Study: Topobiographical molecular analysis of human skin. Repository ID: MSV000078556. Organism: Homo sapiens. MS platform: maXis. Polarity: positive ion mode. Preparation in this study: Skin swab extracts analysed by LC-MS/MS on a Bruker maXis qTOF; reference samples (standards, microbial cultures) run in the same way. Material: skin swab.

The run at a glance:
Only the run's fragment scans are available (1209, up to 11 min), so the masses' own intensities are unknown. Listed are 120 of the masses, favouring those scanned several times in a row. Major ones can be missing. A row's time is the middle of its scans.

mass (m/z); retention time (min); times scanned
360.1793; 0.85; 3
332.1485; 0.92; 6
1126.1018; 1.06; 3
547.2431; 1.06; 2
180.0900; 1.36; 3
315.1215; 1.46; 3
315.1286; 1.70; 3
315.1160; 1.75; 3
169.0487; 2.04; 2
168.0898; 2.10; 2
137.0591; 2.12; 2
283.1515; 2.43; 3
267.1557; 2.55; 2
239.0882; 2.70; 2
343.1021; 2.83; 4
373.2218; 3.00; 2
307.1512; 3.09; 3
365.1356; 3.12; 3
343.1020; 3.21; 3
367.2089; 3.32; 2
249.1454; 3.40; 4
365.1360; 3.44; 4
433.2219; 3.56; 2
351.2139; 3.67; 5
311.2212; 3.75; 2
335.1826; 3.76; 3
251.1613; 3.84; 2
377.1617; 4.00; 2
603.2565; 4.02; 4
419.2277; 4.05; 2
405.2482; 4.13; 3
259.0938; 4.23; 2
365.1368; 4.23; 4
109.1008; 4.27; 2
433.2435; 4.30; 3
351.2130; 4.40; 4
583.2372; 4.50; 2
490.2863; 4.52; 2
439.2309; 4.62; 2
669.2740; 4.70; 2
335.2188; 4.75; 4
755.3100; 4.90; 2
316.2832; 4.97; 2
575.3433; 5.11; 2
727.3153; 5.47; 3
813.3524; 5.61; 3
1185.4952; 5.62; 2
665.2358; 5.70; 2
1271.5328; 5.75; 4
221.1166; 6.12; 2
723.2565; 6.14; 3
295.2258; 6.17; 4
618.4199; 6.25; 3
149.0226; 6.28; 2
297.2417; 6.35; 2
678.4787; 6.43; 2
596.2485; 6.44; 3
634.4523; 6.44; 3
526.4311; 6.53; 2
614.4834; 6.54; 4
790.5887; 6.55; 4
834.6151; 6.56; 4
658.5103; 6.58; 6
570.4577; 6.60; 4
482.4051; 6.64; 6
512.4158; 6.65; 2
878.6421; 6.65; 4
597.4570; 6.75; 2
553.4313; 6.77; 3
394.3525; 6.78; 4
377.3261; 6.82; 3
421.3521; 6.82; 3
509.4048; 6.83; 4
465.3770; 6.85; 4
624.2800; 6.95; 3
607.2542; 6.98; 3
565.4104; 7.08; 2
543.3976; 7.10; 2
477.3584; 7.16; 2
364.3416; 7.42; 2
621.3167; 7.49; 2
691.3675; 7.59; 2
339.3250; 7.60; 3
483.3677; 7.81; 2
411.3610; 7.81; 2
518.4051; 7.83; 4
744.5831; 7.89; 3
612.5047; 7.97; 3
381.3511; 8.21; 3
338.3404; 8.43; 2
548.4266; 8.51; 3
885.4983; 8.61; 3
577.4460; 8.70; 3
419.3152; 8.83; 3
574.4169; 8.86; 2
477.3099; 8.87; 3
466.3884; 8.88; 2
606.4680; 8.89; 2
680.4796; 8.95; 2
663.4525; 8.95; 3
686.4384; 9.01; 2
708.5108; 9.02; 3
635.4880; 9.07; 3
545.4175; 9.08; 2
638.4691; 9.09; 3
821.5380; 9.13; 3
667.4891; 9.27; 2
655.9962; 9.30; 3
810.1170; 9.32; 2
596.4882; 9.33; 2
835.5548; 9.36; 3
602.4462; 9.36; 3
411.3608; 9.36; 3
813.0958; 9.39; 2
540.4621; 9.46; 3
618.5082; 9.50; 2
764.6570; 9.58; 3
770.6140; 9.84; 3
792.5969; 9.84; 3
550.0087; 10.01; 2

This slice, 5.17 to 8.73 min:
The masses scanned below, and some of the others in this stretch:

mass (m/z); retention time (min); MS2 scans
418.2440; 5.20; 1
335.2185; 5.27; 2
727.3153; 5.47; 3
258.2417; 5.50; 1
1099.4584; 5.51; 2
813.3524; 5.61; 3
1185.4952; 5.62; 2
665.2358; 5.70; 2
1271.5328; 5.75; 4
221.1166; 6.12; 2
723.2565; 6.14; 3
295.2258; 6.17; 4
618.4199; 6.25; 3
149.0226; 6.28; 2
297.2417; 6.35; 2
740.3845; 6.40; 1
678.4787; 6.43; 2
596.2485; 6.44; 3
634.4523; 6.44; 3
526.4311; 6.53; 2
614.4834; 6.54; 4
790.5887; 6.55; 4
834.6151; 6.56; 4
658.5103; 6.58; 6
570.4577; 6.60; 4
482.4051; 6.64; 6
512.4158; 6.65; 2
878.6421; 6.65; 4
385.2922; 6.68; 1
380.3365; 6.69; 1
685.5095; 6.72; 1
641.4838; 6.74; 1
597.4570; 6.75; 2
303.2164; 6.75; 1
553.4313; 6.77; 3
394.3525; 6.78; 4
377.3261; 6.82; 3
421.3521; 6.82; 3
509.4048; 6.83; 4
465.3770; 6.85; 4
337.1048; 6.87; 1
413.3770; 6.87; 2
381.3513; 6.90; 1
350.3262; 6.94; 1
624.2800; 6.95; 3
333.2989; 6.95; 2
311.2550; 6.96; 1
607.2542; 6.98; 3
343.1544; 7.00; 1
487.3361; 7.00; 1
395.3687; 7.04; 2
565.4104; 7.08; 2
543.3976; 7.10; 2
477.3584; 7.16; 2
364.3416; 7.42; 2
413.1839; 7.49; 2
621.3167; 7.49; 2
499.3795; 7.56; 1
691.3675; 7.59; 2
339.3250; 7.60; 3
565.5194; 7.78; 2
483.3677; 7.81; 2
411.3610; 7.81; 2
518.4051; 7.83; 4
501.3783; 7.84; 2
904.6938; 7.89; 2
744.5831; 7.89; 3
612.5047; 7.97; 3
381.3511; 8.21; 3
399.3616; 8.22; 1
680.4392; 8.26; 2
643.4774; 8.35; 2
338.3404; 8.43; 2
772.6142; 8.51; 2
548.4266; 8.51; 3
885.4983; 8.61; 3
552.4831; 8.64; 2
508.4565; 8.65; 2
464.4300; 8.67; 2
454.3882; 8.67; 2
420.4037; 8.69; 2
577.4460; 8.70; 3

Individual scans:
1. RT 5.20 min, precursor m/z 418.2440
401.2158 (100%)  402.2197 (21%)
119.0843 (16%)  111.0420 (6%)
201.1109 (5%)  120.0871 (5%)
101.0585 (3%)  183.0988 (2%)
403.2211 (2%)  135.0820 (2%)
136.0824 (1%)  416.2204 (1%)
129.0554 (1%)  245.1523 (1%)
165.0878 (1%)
The ion is C20H36NO8+. This ion alone may not settle the call.
Peak assignments:
111.0420 C6H7O2+
119.0843 C9H11+
201.1109 C10H17O4+
401.2158 C20H33O8+ loss of NH3

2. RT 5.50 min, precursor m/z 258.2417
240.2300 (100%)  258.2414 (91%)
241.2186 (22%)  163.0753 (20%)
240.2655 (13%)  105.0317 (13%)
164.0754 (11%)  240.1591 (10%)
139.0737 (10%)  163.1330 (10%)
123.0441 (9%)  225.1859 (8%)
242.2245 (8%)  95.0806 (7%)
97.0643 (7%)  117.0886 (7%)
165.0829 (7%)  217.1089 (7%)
The ion is C15H32NO2+.
Peak assignments:
97.0643 C6H9O+
117.0886 C6H13O2+
240.2300 C15H30NO+ loss of H2O
258.2414 C15H32NO2+ precursor

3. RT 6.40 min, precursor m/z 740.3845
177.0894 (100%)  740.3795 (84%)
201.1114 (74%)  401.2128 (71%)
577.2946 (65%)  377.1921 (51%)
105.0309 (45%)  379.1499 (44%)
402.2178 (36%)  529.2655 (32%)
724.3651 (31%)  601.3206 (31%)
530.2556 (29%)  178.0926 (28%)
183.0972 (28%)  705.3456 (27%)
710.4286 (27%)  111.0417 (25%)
The ion is C37H58NO14+.
Peak assignments:
111.0417 C6H7O2+
177.0894 C11H13O2+
201.1114 C10H17O4+
529.2655 C26H41O11+
530.2556 C25H40NO11+
577.2946 C31H45O10+
601.3206 C30H49O12+
705.3456 C37H53O13+ loss of H2O + NH3
740.3795 C37H58NO14+ precursor

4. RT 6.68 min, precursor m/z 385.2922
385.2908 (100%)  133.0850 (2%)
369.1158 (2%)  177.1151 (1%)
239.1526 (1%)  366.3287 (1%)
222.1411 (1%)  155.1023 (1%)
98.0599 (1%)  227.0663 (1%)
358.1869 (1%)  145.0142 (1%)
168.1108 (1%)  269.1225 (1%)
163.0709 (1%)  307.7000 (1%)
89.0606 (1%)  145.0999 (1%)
Best ion formula, uncertain: C20H42NaO5+. This ion alone may not settle the call.

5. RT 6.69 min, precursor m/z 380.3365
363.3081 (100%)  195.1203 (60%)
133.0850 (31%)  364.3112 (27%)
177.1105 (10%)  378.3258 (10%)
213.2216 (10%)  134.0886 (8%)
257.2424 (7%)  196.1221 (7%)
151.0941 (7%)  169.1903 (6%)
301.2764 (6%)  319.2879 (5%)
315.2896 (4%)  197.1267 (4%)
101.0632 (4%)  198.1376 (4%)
[M+NH4]+ of C20H42O5; probably 3,6,9,12-Tetraoxatetracosan-1-ol, CCCCCCCCCCCCOCCOCCOCCOCCO or a near isomer.
Peak assignments:
151.0941 C6H15O4+
195.1203 C8H19O5+
315.2896 C19H39O3+
363.3081 C20H43O5+ loss of NH3

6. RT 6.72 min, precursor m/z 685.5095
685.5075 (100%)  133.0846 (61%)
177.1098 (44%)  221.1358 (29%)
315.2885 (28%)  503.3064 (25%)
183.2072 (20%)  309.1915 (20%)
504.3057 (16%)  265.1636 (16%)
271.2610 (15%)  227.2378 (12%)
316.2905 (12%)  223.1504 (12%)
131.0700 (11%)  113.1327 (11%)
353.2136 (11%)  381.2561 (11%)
Best ion formula, uncertain: C35H73O12+.
Peak assignments:
113.1327 C8H17+
131.0700 C6H11O3+
133.0846 C6H13O3+
177.1098 C8H17O4+
221.1358 C10H21O5+
223.1504 C10H23O5+
227.2378 C15H31O+
265.1636 C12H25O6+
271.2610 C17H35O2+
309.1915 C14H29O7+
315.2885 C19H39O3+
353.2136 C16H33O8+
503.3064 C22H47O12+
685.5075 C35H73O12+ precursor
Structure candidates for C35H72O12 [M+H]+, most likely first:
CCCCCCCCCCCCCOCCOCCOCCOCCOCCOCCOCCOCCOCCOCCOCCO: 41%
other: 59%

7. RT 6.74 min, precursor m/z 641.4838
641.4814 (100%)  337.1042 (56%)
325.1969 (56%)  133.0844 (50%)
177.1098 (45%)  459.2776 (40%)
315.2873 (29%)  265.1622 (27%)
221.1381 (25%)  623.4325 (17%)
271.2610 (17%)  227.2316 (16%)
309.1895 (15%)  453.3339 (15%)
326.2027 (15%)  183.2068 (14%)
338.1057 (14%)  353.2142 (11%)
Likely formula C33H68O11 ([M+H]+, ion C33H69O11+). Likely class: Organooxygen compounds.
Peak assignments:
133.0844 C6H13O3+
177.1098 C8H17O4+
221.1381 C10H21O5+
265.1622 C12H25O6+
271.2610 C17H35O2+
309.1895 C14H29O7+
315.2873 C19H39O3+
353.2142 C16H33O8+
459.2776 C20H43O11+
641.4814 C33H69O11+ precursor
Structure candidates for C33H68O11 [M+H]+, most likely first:
C13-Alcohol-10-ethoxylate, CCCCCCCCCCCCCOCCOCCOCCOCCOCCOCCOCCOCCOCCOCCO: 23%
CC(C)CCCCCCCCCCOCCOCCOCCOCCOCCOCCOCCOCCOCCOCCO: 7%
other: 70%

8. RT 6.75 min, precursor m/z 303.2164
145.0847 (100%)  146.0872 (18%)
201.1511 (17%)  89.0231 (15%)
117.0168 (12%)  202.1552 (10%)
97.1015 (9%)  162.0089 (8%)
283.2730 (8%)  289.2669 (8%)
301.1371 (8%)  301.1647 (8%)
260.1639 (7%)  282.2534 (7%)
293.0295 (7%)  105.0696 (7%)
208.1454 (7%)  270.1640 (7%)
Tentatively dibutyl 2-butoxybutanedioate, CCCCOC(=O)CC(OCCCC)C(=O)OCCCC (C16H30O5, [M+H]+). A better scan would help confirm this.
Peak assignments:
89.0231 C3H5O3+
97.1015 C7H13+
105.0696 C8H9+
117.0168 C4H5O4+
145.0847 C7H13O3+
Structure candidates for C16H30O5 [M+H]+, most likely first:
dibutyl 2-butoxybutanedioate, CCCCOC(=O)CC(OCCCC)C(=O)OCCCC: 65%
other: 35%

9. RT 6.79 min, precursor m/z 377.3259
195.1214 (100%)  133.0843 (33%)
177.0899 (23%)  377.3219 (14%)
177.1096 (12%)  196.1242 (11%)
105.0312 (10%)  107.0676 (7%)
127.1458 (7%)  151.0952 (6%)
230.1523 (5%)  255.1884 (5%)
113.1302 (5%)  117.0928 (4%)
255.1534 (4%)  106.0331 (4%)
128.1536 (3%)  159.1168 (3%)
[M+H]+ of C21H44O5; a weak lead is 2-[2-[2-(2-tridecoxyethoxy)ethoxy]ethoxy]ethanol, CCCCCCCCCCCCCOCCOCCOCCOCCO or something close to it. Likely class: Organooxygen compounds.
Peak assignments:
113.1302 C8H17+
127.1458 C9H19+
151.0952 C6H15O4+
195.1214 C8H19O5+
377.3219 C21H45O5+ precursor

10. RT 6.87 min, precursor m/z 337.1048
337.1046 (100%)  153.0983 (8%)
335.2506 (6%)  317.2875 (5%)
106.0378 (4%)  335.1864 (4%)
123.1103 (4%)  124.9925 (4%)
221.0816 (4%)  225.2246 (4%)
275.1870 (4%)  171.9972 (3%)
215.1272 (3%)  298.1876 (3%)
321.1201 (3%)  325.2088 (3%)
The ion is C18H18NaO5+. This ion alone may not settle the call.

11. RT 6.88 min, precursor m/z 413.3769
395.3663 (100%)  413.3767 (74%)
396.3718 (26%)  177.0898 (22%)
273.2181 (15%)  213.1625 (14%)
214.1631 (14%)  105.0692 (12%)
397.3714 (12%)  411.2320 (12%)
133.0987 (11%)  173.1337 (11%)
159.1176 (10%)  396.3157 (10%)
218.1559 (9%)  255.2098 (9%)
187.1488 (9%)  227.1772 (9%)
Best ion formula, uncertain: C29H49O+.
Peak assignments:
105.0692 C8H9+
133.0987 C10H13+
159.1176 C12H15+
187.1488 C14H19+
213.1625 C16H21+
227.1772 C17H23+
255.2098 C19H27+
273.2181 C19H29O+
395.3663 C29H47+ loss of H2O
413.3767 C29H49O+ precursor

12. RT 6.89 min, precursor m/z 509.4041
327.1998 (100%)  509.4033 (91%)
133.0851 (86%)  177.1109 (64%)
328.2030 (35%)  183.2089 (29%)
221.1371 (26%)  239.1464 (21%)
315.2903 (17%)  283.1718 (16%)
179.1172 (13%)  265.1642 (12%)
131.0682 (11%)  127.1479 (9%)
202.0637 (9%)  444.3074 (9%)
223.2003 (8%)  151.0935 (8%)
Likely formula C27H56O8 ([M+H]+, ion C27H57O8+). A better scan would help confirm this.
Peak assignments:
127.1479 C9H19+
131.0682 C6H11O3+
183.2089 C13H27+
239.1464 C10H23O6+
265.1642 C12H25O6+
283.1718 C12H27O7+
315.2903 C19H39O3+
327.1998 C14H31O8+
509.4033 C27H57O8+ precursor
Structure candidates for C27H56O8 [M+H]+, most likely first:
CCCCCCCCCCCCCOCCOCCOCCOCCOCCOCCOCCO: 22%
CC(C)CCCCCCCCCCOCCOCCOCCOCCOCCOCCOCCO: 9%
other: 69%

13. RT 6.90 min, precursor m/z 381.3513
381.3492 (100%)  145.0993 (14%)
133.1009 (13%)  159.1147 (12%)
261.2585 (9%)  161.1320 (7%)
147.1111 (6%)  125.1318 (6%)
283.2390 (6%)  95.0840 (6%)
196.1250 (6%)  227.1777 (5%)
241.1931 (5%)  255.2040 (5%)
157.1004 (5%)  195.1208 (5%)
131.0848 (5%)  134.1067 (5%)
Best ion formula, uncertain: C28H45+.
Peak assignments:
95.0840 C7H11+
125.1318 C9H17+
131.0848 C10H11+
133.1009 C10H13+
145.0993 C11H13+
157.1004 C12H13+
159.1147 C12H15+
161.1320 C12H17+
227.1777 C17H23+
241.1931 C18H25+
261.2585 C19H33+
283.2390 C21H31+ loss of C7H14
381.3492 C28H45+ precursor
Structure candidates, most likely first:
C=C(CCC(C)C1CCC2C3CC=C4C=CCCC4(C)C3CCC12C)C(C)C as [M+H]+: 12%
7beta-Methoxycholesterol, COC1C=C2CC(O)CCC2(C)C2CCC3(C)C(C(C)CCCC(C)C)CCC3C12 as [M+H-2H2O]+: 5%
CC(C)C(C)C=CC(C)C1CCC2C3=CCC4CC=CCC4(C)C3CCC21C as [M+H]+: 5%
CC(C)C(C)CCC(C)C1CCC2C3C=CC4=CC=CCC4(C)C3CCC12C as [M+H]+: 4%
other: 74%

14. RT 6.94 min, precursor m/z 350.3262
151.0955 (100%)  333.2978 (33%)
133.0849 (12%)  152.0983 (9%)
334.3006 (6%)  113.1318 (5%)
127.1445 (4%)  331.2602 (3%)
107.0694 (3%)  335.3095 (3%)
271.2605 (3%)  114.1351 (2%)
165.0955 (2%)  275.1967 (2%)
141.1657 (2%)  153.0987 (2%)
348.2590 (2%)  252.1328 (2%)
[M+NH4]+ of C19H40O4; a weak lead is 2-[2-(2-tridecoxyethoxy)ethoxy]ethanol, CCCCCCCCCCCCCOCCOCCOCCO or something close to it. Likely class: Organooxygen compounds.
Peak assignments:
113.1318 C8H17+
151.0955 C6H15O4+
333.2978 C19H41O4+ loss of NH3
Structure candidates for C19H40O4 [M+NH4]+, most likely first:
2-[2-(2-tridecoxyethoxy)ethoxy]ethanol, CCCCCCCCCCCCCOCCOCCOCCO: 22%
other: 78%

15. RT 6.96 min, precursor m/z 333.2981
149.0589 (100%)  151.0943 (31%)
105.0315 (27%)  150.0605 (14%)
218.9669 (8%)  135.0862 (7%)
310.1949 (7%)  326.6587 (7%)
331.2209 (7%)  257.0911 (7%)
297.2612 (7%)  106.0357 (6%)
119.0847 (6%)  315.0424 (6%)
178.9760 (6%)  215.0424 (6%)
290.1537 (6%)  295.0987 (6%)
Elutes with scan 14, and together they fit one molecule, C19H40O4, as [M+NH4]+ there and [M+H]+ here. The ion is then C19H41O4+.

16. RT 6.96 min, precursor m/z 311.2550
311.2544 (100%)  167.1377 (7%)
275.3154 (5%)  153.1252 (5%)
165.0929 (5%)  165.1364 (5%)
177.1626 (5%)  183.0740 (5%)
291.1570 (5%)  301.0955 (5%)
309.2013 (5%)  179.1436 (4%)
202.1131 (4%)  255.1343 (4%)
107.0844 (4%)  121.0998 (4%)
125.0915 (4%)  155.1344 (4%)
Best ion formula, uncertain: C19H35O3+. A better scan would help confirm this.

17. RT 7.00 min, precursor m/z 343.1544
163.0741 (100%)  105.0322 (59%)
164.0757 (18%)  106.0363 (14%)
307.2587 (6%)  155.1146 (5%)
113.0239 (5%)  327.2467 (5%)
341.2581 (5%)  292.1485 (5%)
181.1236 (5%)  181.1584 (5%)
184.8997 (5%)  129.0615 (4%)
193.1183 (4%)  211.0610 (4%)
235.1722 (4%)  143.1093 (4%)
[M+H]+ of C20H22O5; probably Di(propylene glycol) dibenzoate, CC(COCC(C)OC(=O)c1ccccc1)OC(=O)c1ccccc1 or a near isomer. Likely class: Benzene and substituted derivatives.
Peak assignments:
105.0322 C7H5O+
113.0239 C5H5O3+
163.0741 C10H11O2+
211.0610 C10H11O5+
Structure candidates for C20H22O5 [M+H]+, most likely first:
Di(propylene glycol) dibenzoate, CC(COCC(C)OC(=O)c1ccccc1)OC(=O)c1ccccc1: 30%
2-(2-benzoyloxypropoxy)propyl benzoate, CC(COC(=O)c1ccccc1)OCC(C)OC(=O)c1ccccc1: 11%
3-(3-benzoyloxypropoxy)propyl benzoate, O=C(OCCCOCCCOC(=O)c1ccccc1)c1ccccc1: 10%
2-(1-benzoyloxypropan-2-yloxy)propyl benzoate, CC(COC(=O)c1ccccc1)OC(C)COC(=O)c1ccccc1: 9%
other: 40%

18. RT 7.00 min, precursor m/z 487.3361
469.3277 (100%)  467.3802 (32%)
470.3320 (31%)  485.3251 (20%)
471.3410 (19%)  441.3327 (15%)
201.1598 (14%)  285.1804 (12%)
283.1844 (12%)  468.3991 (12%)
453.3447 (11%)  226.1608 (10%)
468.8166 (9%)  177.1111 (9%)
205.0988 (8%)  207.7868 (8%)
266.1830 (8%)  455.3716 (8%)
Best ion formula, uncertain: C30H47O5+. A better scan would help confirm this.

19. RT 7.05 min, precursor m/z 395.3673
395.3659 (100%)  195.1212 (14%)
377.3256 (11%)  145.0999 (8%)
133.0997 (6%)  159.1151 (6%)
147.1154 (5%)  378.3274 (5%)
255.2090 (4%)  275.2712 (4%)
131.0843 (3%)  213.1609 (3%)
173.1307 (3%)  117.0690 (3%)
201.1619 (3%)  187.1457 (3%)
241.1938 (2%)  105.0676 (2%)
Best ion formula, uncertain: C29H47+. A better scan would help confirm this.
Peak assignments:
105.0676 C8H9+
117.0690 C9H9+
131.0843 C10H11+
133.0997 C10H13+
145.0999 C11H13+
147.1154 C11H15+
159.1151 C12H15+
173.1307 C13H17+
187.1457 C14H19+
201.1619 C15H21+
213.1609 C16H21+
241.1938 C18H25+
255.2090 C19H27+
275.2712 C20H35+
395.3659 C29H47+ precursor
Structure candidates for C29H46 [M+H]+, most likely first:
CCC(C=CC(C)C1CCC2C3CC=C4C=CCCC4(C)C3CCC12C)C(C)C: 7%
CCC(C=CC(C)C1CCC2C3CC=C4CC=CCC4(C)C3CCC12C)C(C)C: 7%
C=CC(C=CC(C)C1CCC2C3CC=C4CCCCC4(C)C3CCC12C)C(C)C: 5%
CC=C(CCC(C)C1CCC2C3CC=C4C=CCCC4(C)C3CCC12C)C(C)C: 5%
other: 76%

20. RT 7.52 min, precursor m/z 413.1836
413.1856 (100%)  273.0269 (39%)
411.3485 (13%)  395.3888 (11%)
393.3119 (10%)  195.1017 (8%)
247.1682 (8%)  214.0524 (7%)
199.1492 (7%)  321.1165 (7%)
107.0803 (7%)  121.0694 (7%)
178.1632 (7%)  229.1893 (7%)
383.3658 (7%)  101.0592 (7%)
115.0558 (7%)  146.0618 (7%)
Best ion formula, uncertain: C22H31NaO4P+. A better scan would help confirm this.

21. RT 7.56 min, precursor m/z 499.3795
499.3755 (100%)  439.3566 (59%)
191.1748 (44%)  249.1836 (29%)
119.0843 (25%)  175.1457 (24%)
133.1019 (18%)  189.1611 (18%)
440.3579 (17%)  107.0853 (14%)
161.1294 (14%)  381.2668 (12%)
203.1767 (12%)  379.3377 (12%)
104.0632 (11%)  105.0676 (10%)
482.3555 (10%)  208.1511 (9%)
The ion is C32H51O4+.
Peak assignments:
105.0676 C8H9+
107.0853 C8H11+
119.0843 C9H11+
133.1019 C10H13+
175.1457 C13H19+
189.1611 C14H21+
203.1767 C15H23+
249.1836 C16H25O2+
379.3377 C28H43+
439.3566 C30H47O2+ loss of C2H4O2
499.3755 C32H51O4+ precursor

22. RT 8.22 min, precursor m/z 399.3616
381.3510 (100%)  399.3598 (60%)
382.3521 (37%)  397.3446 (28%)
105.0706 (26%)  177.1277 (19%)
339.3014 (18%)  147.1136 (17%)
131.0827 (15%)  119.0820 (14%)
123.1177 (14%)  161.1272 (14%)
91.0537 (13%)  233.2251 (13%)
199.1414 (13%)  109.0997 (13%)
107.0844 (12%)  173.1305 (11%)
The ion is C28H47O+. Likely class: Steroids and steroid derivatives.
Peak assignments:
91.0537 C7H7+
105.0706 C8H9+
107.0844 C8H11+
109.0997 C8H13+
123.1177 C9H15+
173.1305 C13H17+
177.1277 C12H17O+
233.2251 C17H29+
339.3014 C25H39+ loss of C3H8O
381.3510 C28H45+ loss of H2O
399.3598 C28H47O+ precursor

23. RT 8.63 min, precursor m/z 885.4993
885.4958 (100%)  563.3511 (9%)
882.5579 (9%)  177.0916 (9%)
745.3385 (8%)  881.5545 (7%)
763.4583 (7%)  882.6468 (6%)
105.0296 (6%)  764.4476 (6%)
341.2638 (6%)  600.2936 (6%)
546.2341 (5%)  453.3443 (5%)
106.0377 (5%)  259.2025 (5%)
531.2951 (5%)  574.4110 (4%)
Likely formula C47H74O14 ([M+Na]+, ion C47H74NaO14+). This ion alone may not settle the call.
Peak assignments:
105.0296 C5H6NaO+
177.0916 C11H13O2+
745.3385 C37H54NaO14+
885.4958 C47H74NaO14+ precursor

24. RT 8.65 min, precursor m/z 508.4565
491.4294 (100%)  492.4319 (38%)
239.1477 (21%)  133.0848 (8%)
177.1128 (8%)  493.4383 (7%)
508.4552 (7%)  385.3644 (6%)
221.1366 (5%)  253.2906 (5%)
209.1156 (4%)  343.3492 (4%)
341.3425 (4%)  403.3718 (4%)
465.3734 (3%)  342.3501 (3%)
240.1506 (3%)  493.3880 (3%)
[M+NH4]+ of C28H58O6; a weak lead is 2-[2-[2-[2-(2-octadecoxyethoxy)ethoxy]ethoxy]ethoxy]ethanol, CCCCCCCCCCCCCCCCCCOCCOCCOCCOCCOCCO or something close to it. Likely class: Organooxygen compounds. A better scan would help confirm this.
Peak assignments:
239.1477 C10H23O6+
491.4294 C28H59O6+ loss of NH3
508.4552 C28H62NO6+ precursor
Structure candidates for C28H58O6 [M+NH4]+, most likely first:
2-[2-[2-[2-(2-octadecoxyethoxy)ethoxy]ethoxy]ethoxy]ethanol, CCCCCCCCCCCCCCCCCCOCCOCCOCCOCCOCCO: 40%
other: 60%

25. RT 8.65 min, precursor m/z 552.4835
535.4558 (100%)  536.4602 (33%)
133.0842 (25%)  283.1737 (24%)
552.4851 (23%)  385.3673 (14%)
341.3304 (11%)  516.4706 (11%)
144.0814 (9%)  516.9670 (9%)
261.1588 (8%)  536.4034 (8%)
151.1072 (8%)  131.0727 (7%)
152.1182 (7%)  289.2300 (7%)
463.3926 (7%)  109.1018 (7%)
Likely formula C30H62O7 ([M+NH4]+, ion C30H66NO7+). Likely class: Organooxygen compounds. A better scan would help confirm this.
Peak assignments:
109.1018 C8H13+
283.1737 C12H27O7+
463.3926 C26H55O6+ loss of C4H11NO
535.4558 C30H63O7+ loss of NH3
552.4851 C30H66NO7+ precursor
Structure candidates for C30H62O7 [M+NH4]+, most likely first:
CCCCCCCCCCCCCCCCCCOCCOCCOCCOCCOCCOCCO: 39%
other: 61%

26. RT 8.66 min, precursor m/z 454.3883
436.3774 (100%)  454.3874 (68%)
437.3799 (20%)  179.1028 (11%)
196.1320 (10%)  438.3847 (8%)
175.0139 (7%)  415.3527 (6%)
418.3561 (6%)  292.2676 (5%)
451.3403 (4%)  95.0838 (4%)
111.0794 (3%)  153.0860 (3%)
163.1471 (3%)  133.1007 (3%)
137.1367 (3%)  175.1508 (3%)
Best ion formula, uncertain: C27H52NO4+.
Peak assignments:
196.1320 C11H18NO2+
436.3774 C27H50NO3+ loss of H2O
454.3874 C27H52NO4+ precursor

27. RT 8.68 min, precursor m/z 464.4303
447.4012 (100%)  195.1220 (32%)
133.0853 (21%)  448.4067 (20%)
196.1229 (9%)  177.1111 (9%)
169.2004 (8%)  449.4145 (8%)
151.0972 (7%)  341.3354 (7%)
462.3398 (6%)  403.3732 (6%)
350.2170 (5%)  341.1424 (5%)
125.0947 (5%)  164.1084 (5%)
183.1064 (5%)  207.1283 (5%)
[M+NH4]+ of C26H54O5; a weak lead is 2-[2-[2-(2-octadecoxyethoxy)ethoxy]ethoxy]ethanol, CCCCCCCCCCCCCCCCCCOCCOCCOCCOCCO or something close to it.
Peak assignments:
125.0947 C8H13O+
151.0972 C6H15O4+
195.1220 C8H19O5+
403.3732 C24H51O4+ loss of C2H7NO
447.4012 C26H55O5+ loss of NH3

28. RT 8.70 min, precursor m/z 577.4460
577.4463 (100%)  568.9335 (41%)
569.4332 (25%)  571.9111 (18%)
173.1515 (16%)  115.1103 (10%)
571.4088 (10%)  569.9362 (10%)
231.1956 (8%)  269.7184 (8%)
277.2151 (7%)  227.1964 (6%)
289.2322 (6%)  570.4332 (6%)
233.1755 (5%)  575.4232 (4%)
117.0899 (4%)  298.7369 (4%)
Best ion formula, uncertain: C35H61O6+. This ion alone may not settle the call.

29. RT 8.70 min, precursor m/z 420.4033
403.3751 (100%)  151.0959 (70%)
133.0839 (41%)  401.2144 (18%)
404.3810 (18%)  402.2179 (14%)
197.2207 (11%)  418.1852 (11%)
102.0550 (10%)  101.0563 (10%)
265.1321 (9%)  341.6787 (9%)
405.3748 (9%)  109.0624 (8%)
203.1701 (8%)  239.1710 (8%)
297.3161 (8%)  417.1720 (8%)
Best ion formula, uncertain: C24H54NO4+. A better scan would help confirm this.
Peak assignments:
109.0624 C7H9O+
151.0959 C6H15O4+
403.3751 C24H51O4+ loss of NH3
Structure candidates for C24H50O4 [M+NH4]+, most likely first:
2-[2-(2-octadecoxyethoxy)ethoxy]ethanol, CCCCCCCCCCCCCCCCCCOCCOCCOCCO: 27%
other: 73%

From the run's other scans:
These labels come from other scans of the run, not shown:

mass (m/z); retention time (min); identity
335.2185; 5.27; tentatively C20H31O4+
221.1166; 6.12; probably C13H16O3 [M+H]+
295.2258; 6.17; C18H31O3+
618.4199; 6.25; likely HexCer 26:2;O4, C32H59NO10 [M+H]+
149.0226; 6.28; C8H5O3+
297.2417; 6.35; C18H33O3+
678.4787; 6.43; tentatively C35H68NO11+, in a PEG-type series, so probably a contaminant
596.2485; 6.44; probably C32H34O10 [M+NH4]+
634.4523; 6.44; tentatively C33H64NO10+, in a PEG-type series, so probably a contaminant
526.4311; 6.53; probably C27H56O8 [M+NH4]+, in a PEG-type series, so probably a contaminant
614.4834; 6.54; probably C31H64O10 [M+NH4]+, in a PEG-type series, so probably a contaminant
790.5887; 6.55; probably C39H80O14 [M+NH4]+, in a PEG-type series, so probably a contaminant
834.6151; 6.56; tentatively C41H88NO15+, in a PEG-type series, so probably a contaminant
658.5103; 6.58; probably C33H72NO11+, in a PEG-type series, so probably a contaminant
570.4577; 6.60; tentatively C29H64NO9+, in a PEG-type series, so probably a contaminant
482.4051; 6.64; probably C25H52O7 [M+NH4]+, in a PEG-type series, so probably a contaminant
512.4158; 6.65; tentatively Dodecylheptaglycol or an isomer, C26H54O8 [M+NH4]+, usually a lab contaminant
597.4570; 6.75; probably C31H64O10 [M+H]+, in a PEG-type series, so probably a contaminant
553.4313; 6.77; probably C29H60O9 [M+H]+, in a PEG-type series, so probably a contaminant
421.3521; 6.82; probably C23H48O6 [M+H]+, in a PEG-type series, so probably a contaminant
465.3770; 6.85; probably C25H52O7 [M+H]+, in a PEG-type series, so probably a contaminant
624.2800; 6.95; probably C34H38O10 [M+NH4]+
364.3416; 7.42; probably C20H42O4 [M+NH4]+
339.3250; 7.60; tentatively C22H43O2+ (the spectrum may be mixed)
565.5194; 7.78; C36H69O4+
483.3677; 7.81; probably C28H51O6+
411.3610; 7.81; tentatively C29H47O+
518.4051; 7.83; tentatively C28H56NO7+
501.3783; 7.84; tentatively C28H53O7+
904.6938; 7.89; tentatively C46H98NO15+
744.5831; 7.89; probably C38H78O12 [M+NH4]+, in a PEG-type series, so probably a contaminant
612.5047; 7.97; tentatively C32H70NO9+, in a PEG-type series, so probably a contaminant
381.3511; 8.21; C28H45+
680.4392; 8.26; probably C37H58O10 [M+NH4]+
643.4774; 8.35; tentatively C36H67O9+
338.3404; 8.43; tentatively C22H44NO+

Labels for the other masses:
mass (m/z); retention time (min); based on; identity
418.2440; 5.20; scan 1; probably C20H36NO8+
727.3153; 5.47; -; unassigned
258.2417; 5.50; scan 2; C15H32NO2+
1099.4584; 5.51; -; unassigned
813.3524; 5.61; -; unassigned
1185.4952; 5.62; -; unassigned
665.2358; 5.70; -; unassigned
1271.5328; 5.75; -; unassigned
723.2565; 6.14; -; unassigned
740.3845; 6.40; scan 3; C37H58NO14+
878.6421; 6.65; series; likely an ethoxylated polymer, in a series with steps of C2H4O
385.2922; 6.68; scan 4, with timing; probably [M+Na]+ of the molecule that gives 380.3365 (likely 3,6,9,12-Tetraoxatetracosan-1-ol or an isomer), usually a lab contaminant
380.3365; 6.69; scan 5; likely 3,6,9,12-Tetraoxatetracosan-1-ol or an isomer, C20H42O5 [M+NH4]+, usually a lab contaminant
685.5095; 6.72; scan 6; tentatively C35H73O12+, in a PEG-type series, so probably a contaminant
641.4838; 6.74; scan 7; probably C33H68O11 [M+H]+, in a PEG-type series, so probably a contaminant
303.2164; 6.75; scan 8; tentatively dibutyl 2-butoxybutanedioate, C16H30O5 [M+H]+, usually a lab contaminant
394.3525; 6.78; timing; probably [M+NH4]+ of the molecule that gives 377.3261 (C21H44O5), usually a lab contaminant
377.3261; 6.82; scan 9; tentatively 2-[2-[2-(2-tridecoxyethoxy)ethoxy]ethoxy]ethanol or an isomer, C21H44O5 [M+H]+, usually a lab contaminant
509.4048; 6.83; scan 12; probably C27H56O8 [M+H]+, in a PEG-type series, so probably a contaminant
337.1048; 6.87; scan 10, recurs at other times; probably C18H18NaO5+ (perhaps background, or a peak's tail)
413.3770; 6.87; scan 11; tentatively C29H49O+
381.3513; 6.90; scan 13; tentatively C28H45+
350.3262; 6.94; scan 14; tentatively 2-[2-(2-tridecoxyethoxy)ethoxy]ethanol or an isomer, C19H40O4 [M+NH4]+, usually a lab contaminant
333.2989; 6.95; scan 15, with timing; probably [M+H]+ of the molecule that gives 350.3262 (tentatively 2-[2-(2-tridecoxyethoxy)ethoxy]ethanol or an isomer), usually a lab contaminant
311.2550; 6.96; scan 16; tentatively C19H35O3+
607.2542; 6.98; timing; probably [M+H]+ of the molecule that gives 624.2800 (C34H38O10)
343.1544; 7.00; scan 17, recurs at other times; likely Di(propylene glycol) dibenzoate or an isomer, C20H22O5 [M+H]+, usually a lab contaminant (perhaps background, or a peak's tail)
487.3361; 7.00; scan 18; tentatively C30H47O5+
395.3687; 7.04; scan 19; tentatively C29H47+
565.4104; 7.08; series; likely an ethoxylated polymer, in a series with steps of C2H4O
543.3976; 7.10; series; likely an ethoxylated polymer, in a series with steps of C2H4O
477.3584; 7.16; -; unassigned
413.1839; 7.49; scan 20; tentatively C22H31NaO4P+
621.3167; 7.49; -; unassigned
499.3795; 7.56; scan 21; C32H51O4+
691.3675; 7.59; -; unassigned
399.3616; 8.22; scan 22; C28H47O+
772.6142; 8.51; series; likely an ethoxylated polymer, in a series with steps of C2H4O
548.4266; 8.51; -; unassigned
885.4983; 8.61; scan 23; probably C47H74O14 [M+Na]+
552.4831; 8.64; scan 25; probably C30H62O7 [M+NH4]+, in a PEG-type series, so probably a contaminant
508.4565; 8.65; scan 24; tentatively 2-[2-[2-[2-(2-octadecoxyethoxy)ethoxy]ethoxy]ethoxy]ethanol or an isomer, C28H58O6 [M+NH4]+, usually a lab contaminant
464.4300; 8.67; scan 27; tentatively 2-[2-[2-(2-octadecoxyethoxy)ethoxy]ethoxy]ethanol or an isomer, C26H54O5 [M+NH4]+, usually a lab contaminant
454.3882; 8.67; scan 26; tentatively C27H52NO4+
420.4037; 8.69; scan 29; tentatively C24H54NO4+, in a PEG-type series, so probably a contaminant
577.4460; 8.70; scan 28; tentatively C35H61O6+

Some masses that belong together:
- At 6.69 min, 2 masses probably come from one molecule, likely 3,6,9,12-Tetraoxatetracosan-1-ol or an isomer (C20H42O5), usually a lab contaminant: 380.3365 [M+NH4]+ and 385.2922 [M+Na]+.
- At 6.82 min, 2 masses probably come from one molecule, tentatively 2-[2-[2-(2-tridecoxyethoxy)ethoxy]ethoxy]ethanol or an isomer (C21H44O5), usually a lab contaminant: 377.3261 [M+H]+ and 394.3525 [M+NH4]+.
- At 6.94 min, 2 masses probably come from one molecule, tentatively 2-[2-(2-tridecoxyethoxy)ethoxy]ethanol or an isomer (C19H40O4), usually a lab contaminant: 350.3262 [M+NH4]+ and 333.2989 [M+H]+.
- At 6.95 min, 2 masses probably come from one molecule, C34H38O10: 624.2800 [M+NH4]+ and 607.2542 [M+H]+.